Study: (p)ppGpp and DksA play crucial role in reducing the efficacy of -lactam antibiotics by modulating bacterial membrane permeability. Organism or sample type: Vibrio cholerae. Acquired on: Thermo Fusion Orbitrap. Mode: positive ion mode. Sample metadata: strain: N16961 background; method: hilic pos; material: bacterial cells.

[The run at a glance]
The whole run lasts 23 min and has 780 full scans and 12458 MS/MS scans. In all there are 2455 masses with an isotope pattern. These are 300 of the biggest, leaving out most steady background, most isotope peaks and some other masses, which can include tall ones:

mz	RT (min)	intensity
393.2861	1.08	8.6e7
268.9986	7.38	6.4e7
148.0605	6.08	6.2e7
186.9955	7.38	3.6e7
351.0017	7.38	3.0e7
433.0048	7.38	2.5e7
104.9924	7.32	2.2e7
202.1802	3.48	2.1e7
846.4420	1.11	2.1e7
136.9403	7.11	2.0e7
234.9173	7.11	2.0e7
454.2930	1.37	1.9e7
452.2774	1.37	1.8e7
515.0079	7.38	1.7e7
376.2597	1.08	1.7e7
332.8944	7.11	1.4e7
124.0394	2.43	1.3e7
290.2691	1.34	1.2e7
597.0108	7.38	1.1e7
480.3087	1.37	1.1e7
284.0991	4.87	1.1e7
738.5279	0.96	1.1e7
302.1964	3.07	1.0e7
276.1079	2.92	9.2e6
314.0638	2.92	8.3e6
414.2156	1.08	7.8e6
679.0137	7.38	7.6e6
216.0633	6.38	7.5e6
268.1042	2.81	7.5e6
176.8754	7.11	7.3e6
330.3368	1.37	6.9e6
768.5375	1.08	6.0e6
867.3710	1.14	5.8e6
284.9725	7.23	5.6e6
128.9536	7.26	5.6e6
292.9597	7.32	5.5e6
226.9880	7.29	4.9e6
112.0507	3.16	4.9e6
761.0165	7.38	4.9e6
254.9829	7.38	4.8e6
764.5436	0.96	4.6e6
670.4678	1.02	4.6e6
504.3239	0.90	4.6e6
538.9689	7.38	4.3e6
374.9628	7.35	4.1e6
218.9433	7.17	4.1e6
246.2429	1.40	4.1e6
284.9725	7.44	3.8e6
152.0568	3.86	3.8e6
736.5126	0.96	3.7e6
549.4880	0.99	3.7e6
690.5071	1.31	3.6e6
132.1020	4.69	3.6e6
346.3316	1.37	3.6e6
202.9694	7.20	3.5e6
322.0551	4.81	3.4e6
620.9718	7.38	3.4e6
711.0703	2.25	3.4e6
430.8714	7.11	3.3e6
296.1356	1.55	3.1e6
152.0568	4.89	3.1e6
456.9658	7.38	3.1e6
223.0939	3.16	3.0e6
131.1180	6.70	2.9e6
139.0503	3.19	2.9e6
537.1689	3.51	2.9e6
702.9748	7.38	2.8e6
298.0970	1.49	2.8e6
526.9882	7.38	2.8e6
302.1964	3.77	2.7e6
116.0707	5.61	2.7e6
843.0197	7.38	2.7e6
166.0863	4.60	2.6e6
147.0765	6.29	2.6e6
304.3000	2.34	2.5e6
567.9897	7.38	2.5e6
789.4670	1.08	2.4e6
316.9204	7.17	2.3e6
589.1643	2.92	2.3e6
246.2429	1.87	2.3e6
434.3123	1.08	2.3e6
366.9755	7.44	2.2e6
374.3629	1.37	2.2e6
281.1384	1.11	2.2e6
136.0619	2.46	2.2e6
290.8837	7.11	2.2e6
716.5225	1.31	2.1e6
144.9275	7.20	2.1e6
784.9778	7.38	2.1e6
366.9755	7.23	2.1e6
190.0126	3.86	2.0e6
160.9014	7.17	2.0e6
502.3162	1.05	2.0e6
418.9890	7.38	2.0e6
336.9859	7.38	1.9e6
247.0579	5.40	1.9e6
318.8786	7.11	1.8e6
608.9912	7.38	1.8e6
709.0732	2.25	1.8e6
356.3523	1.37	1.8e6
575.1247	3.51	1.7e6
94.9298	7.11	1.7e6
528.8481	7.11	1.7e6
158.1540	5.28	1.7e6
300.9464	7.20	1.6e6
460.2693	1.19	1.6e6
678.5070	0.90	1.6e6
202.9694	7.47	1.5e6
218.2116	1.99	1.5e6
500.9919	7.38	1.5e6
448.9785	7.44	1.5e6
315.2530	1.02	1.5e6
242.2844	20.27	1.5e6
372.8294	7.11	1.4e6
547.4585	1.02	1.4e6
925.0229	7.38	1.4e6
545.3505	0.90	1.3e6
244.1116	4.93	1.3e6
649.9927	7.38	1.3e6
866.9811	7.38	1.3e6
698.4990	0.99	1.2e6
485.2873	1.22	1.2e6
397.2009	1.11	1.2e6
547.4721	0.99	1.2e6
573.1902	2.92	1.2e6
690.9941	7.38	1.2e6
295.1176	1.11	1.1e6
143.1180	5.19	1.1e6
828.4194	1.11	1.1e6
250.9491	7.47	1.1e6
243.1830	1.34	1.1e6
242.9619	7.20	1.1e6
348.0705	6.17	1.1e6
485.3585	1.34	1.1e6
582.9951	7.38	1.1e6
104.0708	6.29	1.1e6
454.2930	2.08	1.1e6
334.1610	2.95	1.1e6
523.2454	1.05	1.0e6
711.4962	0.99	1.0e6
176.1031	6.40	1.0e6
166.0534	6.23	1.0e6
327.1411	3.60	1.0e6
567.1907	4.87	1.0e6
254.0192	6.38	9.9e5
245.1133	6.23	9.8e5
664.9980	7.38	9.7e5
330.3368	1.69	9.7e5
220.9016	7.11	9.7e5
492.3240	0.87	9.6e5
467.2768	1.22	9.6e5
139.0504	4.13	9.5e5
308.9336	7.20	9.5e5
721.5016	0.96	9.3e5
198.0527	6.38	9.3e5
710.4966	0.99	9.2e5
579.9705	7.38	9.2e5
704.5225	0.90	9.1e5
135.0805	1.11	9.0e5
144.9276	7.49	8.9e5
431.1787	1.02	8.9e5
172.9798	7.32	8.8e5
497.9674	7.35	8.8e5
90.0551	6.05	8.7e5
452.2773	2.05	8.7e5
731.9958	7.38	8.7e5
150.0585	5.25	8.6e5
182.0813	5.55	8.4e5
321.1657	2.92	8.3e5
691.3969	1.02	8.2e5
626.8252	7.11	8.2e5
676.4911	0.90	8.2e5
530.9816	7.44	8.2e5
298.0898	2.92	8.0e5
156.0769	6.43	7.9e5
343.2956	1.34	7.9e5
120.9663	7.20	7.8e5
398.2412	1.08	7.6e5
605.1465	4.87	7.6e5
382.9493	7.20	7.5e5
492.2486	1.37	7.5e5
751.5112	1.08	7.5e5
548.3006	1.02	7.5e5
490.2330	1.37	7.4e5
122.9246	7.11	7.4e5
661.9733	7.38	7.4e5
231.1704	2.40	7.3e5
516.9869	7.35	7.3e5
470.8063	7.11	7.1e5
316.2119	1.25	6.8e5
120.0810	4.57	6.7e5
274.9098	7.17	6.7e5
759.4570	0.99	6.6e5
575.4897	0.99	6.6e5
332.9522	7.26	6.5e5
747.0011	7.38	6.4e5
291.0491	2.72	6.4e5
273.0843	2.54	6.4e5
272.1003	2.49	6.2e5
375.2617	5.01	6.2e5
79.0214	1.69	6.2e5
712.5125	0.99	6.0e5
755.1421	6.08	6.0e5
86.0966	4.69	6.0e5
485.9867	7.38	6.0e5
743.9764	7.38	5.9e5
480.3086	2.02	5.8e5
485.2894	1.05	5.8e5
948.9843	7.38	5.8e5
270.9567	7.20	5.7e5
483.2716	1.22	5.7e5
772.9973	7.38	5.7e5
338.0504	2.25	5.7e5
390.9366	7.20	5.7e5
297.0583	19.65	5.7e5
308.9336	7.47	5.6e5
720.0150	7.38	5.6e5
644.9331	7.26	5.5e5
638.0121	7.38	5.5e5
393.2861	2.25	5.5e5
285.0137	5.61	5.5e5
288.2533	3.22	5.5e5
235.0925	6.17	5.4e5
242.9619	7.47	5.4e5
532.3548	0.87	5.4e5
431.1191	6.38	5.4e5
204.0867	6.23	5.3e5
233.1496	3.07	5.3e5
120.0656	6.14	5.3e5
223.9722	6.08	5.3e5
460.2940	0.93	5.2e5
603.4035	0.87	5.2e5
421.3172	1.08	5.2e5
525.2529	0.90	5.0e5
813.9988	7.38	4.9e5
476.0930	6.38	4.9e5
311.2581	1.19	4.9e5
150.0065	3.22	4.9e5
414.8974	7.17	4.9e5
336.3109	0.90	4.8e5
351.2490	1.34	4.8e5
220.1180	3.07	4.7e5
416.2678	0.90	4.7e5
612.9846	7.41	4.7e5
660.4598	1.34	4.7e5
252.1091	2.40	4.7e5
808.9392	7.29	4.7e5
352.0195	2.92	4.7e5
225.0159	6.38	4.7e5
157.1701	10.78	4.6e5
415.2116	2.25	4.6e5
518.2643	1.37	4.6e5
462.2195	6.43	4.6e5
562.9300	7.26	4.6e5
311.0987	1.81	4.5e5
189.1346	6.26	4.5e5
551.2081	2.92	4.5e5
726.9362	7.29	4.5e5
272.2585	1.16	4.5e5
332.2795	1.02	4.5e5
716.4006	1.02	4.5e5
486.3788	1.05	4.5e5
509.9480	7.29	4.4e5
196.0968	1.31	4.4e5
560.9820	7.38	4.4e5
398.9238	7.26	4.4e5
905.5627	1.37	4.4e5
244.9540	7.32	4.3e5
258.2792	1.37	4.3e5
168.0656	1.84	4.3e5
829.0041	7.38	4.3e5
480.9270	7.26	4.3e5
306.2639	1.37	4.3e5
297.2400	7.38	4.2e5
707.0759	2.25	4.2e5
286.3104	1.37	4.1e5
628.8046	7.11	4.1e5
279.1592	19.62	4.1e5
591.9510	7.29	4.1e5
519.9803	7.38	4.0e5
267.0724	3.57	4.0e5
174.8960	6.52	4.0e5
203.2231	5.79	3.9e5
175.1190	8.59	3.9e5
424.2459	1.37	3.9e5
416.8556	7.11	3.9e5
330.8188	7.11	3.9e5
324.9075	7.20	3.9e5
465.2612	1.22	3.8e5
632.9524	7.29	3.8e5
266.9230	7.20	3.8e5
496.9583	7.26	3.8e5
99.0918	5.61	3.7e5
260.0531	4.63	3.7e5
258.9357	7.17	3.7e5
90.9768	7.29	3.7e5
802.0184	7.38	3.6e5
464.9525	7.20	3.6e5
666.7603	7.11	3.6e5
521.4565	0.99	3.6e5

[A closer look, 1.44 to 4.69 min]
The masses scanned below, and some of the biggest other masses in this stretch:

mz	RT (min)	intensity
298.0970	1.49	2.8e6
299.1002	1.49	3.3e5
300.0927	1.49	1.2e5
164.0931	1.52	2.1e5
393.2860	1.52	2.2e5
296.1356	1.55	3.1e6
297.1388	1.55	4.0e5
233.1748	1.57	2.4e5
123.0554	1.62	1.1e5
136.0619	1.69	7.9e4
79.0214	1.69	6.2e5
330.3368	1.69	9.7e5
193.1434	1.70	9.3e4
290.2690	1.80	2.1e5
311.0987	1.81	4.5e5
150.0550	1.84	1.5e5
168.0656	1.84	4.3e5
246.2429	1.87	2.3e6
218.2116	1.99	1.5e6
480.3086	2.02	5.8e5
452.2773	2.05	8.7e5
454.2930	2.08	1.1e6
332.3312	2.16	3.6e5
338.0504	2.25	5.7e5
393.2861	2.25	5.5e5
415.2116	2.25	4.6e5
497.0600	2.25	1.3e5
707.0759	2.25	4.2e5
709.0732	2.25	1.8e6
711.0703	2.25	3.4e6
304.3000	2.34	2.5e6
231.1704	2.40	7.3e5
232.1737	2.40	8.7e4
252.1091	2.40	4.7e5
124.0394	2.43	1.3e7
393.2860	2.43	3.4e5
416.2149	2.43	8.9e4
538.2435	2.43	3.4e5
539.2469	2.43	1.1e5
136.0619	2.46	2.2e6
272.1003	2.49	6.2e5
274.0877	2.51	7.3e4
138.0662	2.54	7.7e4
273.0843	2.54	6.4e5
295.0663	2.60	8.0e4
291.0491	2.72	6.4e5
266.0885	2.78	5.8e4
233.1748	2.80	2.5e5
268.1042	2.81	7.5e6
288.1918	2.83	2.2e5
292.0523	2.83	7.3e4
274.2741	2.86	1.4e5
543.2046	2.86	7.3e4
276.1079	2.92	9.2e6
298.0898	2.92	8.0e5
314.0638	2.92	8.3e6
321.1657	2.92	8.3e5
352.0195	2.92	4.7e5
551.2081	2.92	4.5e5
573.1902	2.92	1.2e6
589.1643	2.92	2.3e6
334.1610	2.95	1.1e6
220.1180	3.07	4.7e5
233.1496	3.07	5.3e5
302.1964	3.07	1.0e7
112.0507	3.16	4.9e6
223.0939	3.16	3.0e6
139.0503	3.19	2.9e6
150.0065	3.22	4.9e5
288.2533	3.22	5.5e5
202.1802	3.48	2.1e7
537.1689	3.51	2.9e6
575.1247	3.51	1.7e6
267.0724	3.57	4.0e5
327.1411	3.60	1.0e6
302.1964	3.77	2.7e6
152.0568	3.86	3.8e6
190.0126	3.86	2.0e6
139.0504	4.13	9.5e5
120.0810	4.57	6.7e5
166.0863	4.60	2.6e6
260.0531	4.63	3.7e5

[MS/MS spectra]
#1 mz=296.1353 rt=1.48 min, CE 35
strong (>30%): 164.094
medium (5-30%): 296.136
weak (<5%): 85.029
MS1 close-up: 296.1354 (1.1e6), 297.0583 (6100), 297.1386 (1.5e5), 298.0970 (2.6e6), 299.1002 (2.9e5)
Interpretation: Ion C12H18N5O4+, likely [M+H]+ of C12H17N5O4; structure open. A better scan would help confirm this. Confidence 0.71.
Peaks: 164.094 C7H10N5+ | 296.136 C12H18N5O4+ (precursor)
Structure candidates for C12H17N5O4 [M+H]+, most likely first: N6,N6-Dimethyladenosine, CN(C)c1ncnc2c1ncn2C1OC(CO)C(O)C1O 0.35 | n6-ethyladenosine, CCNc1ncnc2c1ncn2C1OC(CO)C(O)C1O 0.04 | not listed 0.61

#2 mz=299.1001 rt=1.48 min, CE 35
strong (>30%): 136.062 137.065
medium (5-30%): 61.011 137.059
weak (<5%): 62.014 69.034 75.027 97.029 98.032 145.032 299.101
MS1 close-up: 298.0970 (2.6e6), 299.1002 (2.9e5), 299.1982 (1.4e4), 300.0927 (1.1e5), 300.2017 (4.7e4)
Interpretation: [M+H]+ of C11H15N5O3S; a weak lead is 5'-methylthioadenosine, CSCC1OC(n2cnc3c(N)ncnc32)C(O)C1O or something close to it. What was isolated is the M+1 isotope of that ion. Confidence 0.59.

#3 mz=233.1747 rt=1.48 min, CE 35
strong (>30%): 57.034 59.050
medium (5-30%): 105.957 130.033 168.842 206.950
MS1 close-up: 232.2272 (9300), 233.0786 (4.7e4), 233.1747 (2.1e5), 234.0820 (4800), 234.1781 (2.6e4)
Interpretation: Best ion formula, uncertain: C12H25O4+. Confidence 0.89.
Peaks: 57.034 C3H5O+ | 59.050 C3H7O+

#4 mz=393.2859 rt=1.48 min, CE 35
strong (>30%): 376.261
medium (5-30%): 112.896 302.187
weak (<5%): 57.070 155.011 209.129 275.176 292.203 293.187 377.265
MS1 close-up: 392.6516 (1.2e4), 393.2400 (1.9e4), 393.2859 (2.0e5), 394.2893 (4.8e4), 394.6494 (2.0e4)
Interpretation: [M+NH4]+ of C21H33N3O3; a weak lead is CC(C)(C)C(=O)Nc1cc(NC(=O)C(C)(C)C)cc(NC(=O)C(C)(C)C)c1 or something close to it. Confidence 0.51.
Peaks: 57.070 C4H9+ | 376.261 C21H34N3O3+
Structure candidates for C21H33N3O3 [M+NH4]+, most likely first: CC(C)(C)C(=O)Nc1cc(NC(=O)C(C)(C)C)cc(NC(=O)C(C)(C)C)c1 0.36 | not listed 0.64

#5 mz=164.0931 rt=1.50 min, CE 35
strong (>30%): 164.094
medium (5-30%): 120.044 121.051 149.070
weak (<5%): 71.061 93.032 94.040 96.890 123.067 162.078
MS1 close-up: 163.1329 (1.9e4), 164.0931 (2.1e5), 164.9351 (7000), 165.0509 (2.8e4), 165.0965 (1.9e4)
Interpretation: Elutes with scan 1, which has this ion among its fragments, so it may be a piece broken off in the ion source. Without that clue: [M+H]+, C7H9N5, CN(C)c1ncnc2nc[nH]c12, 6-dimethylaminopurine [level 2].
Peaks: 71.061 C3H7N2+ | 94.040 C4H4N3+ | 120.044 C5H4N4+• | 121.051 C5H5N4+ | 123.067 C5H7N4+ | 149.070 C6H7N5+• | 164.094 C7H10N5+ (precursor)

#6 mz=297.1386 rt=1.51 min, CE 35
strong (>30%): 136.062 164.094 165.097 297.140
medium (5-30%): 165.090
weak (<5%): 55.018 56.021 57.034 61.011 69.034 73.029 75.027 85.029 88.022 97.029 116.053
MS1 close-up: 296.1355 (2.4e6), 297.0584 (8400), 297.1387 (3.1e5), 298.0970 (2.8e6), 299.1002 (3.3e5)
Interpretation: Ion C12H18N5O4+, likely [M+H]+ of C12H17N5O4; structure open. What was isolated is the M+1 isotope of that ion. Confidence 0.71.

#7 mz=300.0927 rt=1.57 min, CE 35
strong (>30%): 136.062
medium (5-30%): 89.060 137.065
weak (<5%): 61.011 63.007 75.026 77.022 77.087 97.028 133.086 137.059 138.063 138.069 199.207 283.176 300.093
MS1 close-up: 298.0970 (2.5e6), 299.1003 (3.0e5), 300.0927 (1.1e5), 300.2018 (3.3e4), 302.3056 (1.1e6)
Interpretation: Formula: undetermined. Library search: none.

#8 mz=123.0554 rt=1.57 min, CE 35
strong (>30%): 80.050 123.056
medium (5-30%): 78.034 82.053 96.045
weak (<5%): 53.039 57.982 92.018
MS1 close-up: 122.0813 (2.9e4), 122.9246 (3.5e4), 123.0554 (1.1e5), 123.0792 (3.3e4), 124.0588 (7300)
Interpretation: Ion formula C6H7N2O+; adduct and structure open. Confidence 1.00. Class: Pyridines and derivatives.
Peaks: 53.039 C4H5+ | 78.034 C5H4N+ | 80.050 C5H6N+ | 96.045 C5H6NO+ | 123.056 C6H7N2O+ (precursor)

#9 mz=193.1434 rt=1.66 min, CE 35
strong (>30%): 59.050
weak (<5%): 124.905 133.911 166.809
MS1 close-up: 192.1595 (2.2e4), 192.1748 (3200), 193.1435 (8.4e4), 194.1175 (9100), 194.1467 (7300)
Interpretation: Ion formula C9H21O4+; adduct and structure open. Confidence 0.96.
Peaks: 59.050 C3H7O+

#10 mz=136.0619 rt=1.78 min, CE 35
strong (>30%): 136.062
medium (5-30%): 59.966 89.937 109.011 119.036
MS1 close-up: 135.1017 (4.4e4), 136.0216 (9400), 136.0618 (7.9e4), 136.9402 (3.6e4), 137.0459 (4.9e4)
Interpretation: Ion formula C5H6N5+; adduct and structure open.

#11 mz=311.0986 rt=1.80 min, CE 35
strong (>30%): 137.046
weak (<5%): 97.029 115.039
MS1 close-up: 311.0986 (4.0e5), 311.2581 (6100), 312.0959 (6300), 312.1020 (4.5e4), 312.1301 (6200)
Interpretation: Ion C12H15N4O6+, likely [M+H]+ of C12H14N4O6; structure open. Confidence 1.00. Class: Purine nucleosides.
Peaks: 137.046 C5H5N4O+
Structure candidates for C12H14N4O6 [M+H]+, most likely first: CC(=O)OCC1OC(n2cnc3c(=O)[nH]cnc32)C(O)C1O 0.28 | not listed 0.72

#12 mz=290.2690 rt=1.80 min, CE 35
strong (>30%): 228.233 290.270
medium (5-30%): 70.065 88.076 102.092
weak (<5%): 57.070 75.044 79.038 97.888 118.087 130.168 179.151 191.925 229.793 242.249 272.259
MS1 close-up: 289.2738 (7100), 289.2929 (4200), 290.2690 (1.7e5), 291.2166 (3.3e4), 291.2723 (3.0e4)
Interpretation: Ion formula C16H36NO3+; adduct and structure open. Confidence 1.00.
Peaks: 57.070 C4H9+ | 70.065 C4H8N+ | 75.044 C3H7O2+ | 88.076 C4H10NO+ | 102.092 C5H12NO+ | 118.087 C5H12NO2+ | 228.233 C14H30NO+ | 242.249 C15H32NO+ | 272.259 C16H34NO2+ | 290.270 C16H36NO3+ (precursor)

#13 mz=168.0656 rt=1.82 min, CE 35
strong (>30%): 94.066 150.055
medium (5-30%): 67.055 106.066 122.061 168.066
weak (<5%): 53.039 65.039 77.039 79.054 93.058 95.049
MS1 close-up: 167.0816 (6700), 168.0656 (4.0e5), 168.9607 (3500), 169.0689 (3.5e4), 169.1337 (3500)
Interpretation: Ion C8H10NO3+, likely [M+H]+ of C8H9NO3; structure open. Confidence 1.00. Class: Pyridines and derivatives.
Peaks: 65.039 C5H5+ | 67.055 C5H7+ | 94.066 C6H8N+ | 106.066 C7H8N+ | 122.061 C7H8NO+ | 150.055 C8H8NO2+ | 168.066 C8H10NO3+ (precursor)
Structure candidates for C8H9NO3 [M+H]+, most likely first: Pyridoxal, Cc1ncc(CO)c(C=O)c1O 0.15 | not listed 0.85

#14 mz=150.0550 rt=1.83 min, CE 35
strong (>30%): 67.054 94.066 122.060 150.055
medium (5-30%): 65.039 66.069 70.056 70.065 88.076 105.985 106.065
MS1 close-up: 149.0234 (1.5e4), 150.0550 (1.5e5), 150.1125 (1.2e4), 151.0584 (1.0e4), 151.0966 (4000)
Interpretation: Elutes with scan 13, and the two masses fit one molecule, C8H9NO3, as [M+H]+ there and [M+H-H2O]+ here. That would make the ion C8H8NO2+.
Peaks: 65.039 C5H5+ | 67.054 C5H7+ | 94.066 C6H8N+ | 106.065 C7H8N+ | 122.060 C7H8NO+ | 150.055 C8H8NO2+ (precursor)

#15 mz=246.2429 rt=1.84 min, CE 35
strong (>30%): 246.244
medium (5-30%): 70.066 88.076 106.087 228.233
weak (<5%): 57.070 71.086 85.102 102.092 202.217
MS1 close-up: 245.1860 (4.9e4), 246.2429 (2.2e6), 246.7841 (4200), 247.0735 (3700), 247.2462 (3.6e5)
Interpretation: Ion formula C14H32NO2+; adduct and structure open. Confidence 1.00.
Peaks: 57.070 C4H9+ | 71.086 C5H11+ | 85.102 C6H13+ | 202.217 C12H28NO+ | 228.233 C14H30NO+ | 246.244 C14H32NO2+ (precursor)

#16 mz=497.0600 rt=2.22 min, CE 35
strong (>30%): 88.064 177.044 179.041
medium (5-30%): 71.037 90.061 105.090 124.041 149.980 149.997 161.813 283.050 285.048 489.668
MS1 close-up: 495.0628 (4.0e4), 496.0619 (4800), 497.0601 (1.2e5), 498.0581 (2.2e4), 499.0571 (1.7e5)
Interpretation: Formula: undetermined. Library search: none.

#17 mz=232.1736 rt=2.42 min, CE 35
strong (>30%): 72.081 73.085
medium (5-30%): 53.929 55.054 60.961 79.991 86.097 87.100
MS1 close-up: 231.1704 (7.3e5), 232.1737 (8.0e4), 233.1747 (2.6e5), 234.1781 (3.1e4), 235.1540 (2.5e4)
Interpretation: Ion C11H23N2O3+, likely [M+H]+ of C11H22N2O3; structure open. Confidence 0.93. Class: Carboxylic acids and derivatives. What was isolated is the M+1 isotope of that ion.

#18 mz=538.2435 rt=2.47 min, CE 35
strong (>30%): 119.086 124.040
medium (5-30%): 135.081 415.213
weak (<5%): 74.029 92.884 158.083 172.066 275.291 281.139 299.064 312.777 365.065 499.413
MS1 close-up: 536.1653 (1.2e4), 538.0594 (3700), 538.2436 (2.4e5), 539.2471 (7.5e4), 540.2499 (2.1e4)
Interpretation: Formula candidates: C30H36NO8+, score 0.74. Assuming C30H36NO8+: assigned ions: 415.213 C24H31O6+, 135.081 C9H11O+, 124.040 C6H6NO2+, 119.086 C9H11+. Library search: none.

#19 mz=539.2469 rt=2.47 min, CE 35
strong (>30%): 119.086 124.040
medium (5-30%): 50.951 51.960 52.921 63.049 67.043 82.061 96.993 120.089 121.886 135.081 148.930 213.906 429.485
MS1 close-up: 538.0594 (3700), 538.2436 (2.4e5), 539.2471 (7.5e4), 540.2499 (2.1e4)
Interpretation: Formula: undetermined. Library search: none.

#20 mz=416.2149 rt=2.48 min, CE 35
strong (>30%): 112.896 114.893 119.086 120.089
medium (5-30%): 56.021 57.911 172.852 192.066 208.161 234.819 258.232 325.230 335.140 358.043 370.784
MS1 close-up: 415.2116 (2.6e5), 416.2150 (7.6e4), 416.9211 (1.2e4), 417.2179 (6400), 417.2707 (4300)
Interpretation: Ion formula C24H31O6+; adduct and structure open. What was isolated is the M+1 isotope of that ion.

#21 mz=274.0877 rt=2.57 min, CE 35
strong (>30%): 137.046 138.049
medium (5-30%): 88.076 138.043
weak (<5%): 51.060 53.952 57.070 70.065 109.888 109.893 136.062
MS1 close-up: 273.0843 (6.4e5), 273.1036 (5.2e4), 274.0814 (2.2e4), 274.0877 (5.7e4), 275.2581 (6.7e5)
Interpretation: Ion formula C10H9N8O2+; adduct and structure open. What was isolated is the M+1 isotope of that ion. Confidence 0.96. The spectrum may be mixed.

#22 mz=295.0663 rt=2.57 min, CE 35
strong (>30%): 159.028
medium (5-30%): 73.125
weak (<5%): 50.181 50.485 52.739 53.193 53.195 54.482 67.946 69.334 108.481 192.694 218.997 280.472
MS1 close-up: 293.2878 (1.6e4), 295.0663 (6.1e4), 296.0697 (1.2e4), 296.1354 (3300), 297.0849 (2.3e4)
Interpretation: Ion formula C10H8N8NaO2+; adduct and structure open. Another ion of the same compound would help confirm this. Confidence 0.96.
Peaks: 159.028 C5H4N4NaO+

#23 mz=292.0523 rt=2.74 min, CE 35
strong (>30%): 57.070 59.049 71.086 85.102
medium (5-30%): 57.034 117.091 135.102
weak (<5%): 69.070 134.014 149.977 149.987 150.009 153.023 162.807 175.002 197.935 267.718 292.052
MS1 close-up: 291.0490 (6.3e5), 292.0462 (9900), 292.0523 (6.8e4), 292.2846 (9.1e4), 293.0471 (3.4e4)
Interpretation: Formula: undetermined. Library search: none. The spectrum may be mixed.

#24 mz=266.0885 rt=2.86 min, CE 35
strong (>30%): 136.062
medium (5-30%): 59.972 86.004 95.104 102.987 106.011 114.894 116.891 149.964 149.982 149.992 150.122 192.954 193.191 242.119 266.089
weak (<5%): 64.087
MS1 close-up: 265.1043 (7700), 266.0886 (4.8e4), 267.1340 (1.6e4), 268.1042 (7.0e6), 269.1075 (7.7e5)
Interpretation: Ion C10H12N5O4+, likely [M+H]+ of C10H11N5O4; structure open. A better scan would help confirm this. Confidence 0.71.
Peaks: 136.062 C5H6N5+ | 266.089 C10H12N5O4+ (precursor)
Structure candidates for C10H11N5O4 [M+H]+, most likely first: 5'-dehydroadenosine, Nc1ncnc2c1ncn2C1OC(C=O)C(O)C1O 0.33 | Adenosine dialdehyde, Nc1ncnc2c1ncn2C(C=O)OC(C=O)CO 0.11 | Nc1ncnc2c1ncn2C1OC(CO)C2OOC21 0.04 | 3'-oxo-adenosine, Nc1ncnc2c1ncn2C1OC(CO)C(=O)C1O 0.03 | not listed 0.49

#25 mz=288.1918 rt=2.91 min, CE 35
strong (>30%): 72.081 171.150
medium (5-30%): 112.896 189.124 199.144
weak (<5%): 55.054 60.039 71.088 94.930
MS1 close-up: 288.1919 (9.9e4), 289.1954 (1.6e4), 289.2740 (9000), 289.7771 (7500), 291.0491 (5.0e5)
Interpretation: Ion C13H26N3O4+, likely [M+H]+ of C13H25N3O4; structure open. Confidence 0.98.
Peaks: 72.081 C4H10N+ | 171.150 C9H19N2O+ | 189.124 C8H17N2O3+ | 199.144 C10H19N2O2+
Structure candidates for C13H25N3O4 [M+H]+, most likely first: Val-Val-Ala, CC(NC(=O)C(NC(=O)C(N)C(C)C)C(C)C)C(=O)O 0.27 | Val-Ala-Val, CC(NC(=O)C(N)C(C)C)C(=O)NC(C(=O)O)C(C)C 0.07 | not listed 0.66

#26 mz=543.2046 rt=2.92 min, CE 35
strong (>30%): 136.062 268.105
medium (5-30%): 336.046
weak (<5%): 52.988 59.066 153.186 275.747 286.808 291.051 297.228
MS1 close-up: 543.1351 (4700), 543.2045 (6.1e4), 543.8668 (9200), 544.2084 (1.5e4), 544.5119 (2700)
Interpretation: Formula: undetermined. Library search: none.

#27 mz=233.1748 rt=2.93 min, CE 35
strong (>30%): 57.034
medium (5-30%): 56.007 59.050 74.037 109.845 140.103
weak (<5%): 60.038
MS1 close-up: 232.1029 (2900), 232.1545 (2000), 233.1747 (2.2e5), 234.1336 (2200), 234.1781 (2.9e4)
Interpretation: Ion formula C12H25O4+; adduct and structure open. Confidence 0.91.
Peaks: 57.034 C3H5O+ | 59.050 C3H7O+

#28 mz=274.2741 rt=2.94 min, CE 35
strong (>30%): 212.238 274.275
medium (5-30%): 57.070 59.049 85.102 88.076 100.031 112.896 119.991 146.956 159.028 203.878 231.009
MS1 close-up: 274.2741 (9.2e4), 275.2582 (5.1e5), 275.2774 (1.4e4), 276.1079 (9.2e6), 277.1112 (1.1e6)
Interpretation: Ion formula C16H36NO2+; adduct and structure open. Confidence 0.95.
Peaks: 57.070 C4H9+ | 59.049 C3H7O+ | 85.102 C6H13+ | 212.238 C14H30N+ | 274.275 C16H36NO2+ (precursor)

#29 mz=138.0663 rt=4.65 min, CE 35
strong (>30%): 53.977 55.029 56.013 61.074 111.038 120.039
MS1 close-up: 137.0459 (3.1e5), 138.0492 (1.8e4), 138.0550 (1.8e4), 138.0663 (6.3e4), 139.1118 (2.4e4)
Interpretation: Best ion formula, uncertain: C6H8N3O+.

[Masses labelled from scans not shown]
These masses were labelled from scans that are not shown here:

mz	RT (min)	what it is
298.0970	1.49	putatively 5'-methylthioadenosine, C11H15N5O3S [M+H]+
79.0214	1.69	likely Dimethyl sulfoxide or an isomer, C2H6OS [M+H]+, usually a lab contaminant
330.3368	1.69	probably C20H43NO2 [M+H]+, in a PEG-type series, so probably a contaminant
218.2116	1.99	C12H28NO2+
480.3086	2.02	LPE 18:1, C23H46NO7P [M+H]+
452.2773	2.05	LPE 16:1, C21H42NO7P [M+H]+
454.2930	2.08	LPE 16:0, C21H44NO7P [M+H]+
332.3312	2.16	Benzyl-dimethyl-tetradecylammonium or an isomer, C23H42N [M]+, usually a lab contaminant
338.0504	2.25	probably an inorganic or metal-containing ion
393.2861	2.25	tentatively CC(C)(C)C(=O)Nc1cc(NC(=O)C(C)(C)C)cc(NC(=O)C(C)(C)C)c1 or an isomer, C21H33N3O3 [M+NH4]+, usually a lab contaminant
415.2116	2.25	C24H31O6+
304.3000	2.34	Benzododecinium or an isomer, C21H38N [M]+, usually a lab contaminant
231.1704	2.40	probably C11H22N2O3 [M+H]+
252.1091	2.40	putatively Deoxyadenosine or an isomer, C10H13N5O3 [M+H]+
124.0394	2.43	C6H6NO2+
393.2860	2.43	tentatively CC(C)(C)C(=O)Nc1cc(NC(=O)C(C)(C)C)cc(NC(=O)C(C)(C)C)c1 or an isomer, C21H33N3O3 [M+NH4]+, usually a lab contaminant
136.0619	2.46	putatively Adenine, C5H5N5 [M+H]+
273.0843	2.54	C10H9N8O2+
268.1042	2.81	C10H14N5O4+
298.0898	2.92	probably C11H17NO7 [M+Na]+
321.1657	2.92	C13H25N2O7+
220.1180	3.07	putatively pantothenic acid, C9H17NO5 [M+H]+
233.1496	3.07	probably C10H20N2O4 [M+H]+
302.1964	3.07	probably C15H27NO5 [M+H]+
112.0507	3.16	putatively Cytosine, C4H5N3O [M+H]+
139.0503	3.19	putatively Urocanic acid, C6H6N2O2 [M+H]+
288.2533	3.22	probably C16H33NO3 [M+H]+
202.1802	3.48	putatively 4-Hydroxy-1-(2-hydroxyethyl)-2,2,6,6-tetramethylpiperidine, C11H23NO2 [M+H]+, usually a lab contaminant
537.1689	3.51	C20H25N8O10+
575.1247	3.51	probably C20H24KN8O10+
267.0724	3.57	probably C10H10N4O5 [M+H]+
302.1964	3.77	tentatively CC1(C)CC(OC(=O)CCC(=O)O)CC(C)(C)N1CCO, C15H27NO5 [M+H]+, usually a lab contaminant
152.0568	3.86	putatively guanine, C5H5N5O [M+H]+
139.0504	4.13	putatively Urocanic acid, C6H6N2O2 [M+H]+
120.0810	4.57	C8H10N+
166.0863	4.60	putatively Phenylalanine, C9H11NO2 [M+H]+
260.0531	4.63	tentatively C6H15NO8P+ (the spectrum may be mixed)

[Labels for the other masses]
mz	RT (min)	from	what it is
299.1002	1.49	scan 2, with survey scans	probably an isotope peak of 298.0970
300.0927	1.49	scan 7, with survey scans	probably an isotope peak of 298.0970
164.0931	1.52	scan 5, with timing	putatively 6-dimethylaminopurine, C7H9N5 [M+H]+, though it may just be an in-source fragment of the molecule that gives 296.1356 (C12H17N5O4)
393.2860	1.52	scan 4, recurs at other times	tentatively CC(C)(C)C(=O)Nc1cc(NC(=O)C(C)(C)C)cc(NC(=O)C(C)(C)C)c1 or an isomer, C21H33N3O3 [M+NH4]+, usually a lab contaminant (perhaps background, or a peak's tail)
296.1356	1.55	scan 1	probably C12H17N5O4 [M+H]+
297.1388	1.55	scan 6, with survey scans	probably an isotope peak of 296.1356
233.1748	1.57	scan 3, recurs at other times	tentatively C12H25O4+ (perhaps background, or a peak's tail)
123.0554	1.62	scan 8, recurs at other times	C6H7N2O+ (perhaps background, or a peak's tail)
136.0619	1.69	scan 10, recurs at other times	probably C5H6N5+ (perhaps background, or a peak's tail)
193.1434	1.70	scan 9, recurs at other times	C9H21O4+ (perhaps background, or a peak's tail)
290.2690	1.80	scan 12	C16H36NO3+
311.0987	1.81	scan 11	probably C12H14N4O6 [M+H]+
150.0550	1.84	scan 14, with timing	probably [M+H-H2O]+ of the molecule that gives 168.0656 (C8H9NO3)
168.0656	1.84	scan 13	probably C8H9NO3 [M+H]+
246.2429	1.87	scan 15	C14H32NO2+
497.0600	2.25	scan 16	not assigned
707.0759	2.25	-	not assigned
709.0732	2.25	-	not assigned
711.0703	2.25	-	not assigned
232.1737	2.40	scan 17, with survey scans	probably an isotope peak of 231.1704
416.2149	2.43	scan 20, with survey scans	probably an isotope peak of 415.2115
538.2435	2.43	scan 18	not assigned
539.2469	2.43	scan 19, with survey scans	probably an isotope peak of 538.2435
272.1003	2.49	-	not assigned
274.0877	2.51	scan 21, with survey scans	probably an isotope peak of 273.0843
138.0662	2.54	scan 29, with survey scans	probably an isotope peak of 136.0619, and not the ion that its scan alone suggests
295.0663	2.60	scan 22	probably C10H8N8NaO2+
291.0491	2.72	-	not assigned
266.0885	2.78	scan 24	probably C10H11N5O4 [M+H]+
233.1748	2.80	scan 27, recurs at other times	C12H25O4+ (perhaps background, or a peak's tail)
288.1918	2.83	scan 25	probably C13H25N3O4 [M+H]+
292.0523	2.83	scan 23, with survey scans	probably an isotope peak of 291.0491
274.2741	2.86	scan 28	C16H36NO2+
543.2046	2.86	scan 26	not assigned
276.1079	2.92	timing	probably [M+H]+ of the molecule that gives 298.0898 (C11H17NO7)
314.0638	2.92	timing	probably [M+K]+ of the molecule that gives 298.0898 (C11H17NO7)
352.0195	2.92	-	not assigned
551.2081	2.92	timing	probably [2M+H]+ of the molecule that gives 298.0898 (C11H17NO7)
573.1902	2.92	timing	probably [2M+Na]+ of the molecule that gives 298.0898 (C11H17NO7)
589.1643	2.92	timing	probably [2M+K]+ of the molecule that gives 298.0898 (C11H17NO7)
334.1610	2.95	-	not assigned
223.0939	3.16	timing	probably [2M+H]+ of the molecule that gives 112.0507 (putatively Cytosine)
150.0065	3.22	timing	probably [M+K]+ of the molecule that gives 112.0507 (putatively Cytosine)
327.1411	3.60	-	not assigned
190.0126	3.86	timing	probably [M+K]+ of the molecule that gives 152.0568 (putatively guanine)

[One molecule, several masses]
- At 1.84 min, 2 masses probably come from one molecule, C8H9NO3: 168.0656 [M+H]+ and 150.0550 [M+H-H2O]+.
- At 2.92 min, 6 masses probably come from one molecule, C11H17NO7: 298.0898 [M+Na]+, 276.1079 [M+H]+, 314.0638 [M+K]+, 551.2081 [2M+H]+, 573.1902 [2M+Na]+ and 589.1643 [2M+K]+.
- At 3.16 min, 3 masses probably come from one molecule, putatively Cytosine (C4H5N3O): 112.0507 [M+H]+, 150.0065 [M+K]+ and 223.0939 [2M+H]+.
- At 3.86 min, 2 masses probably come from one molecule, putatively guanine (C5H5N5O): 152.0568 [M+H]+ and 190.0126 [M+K]+.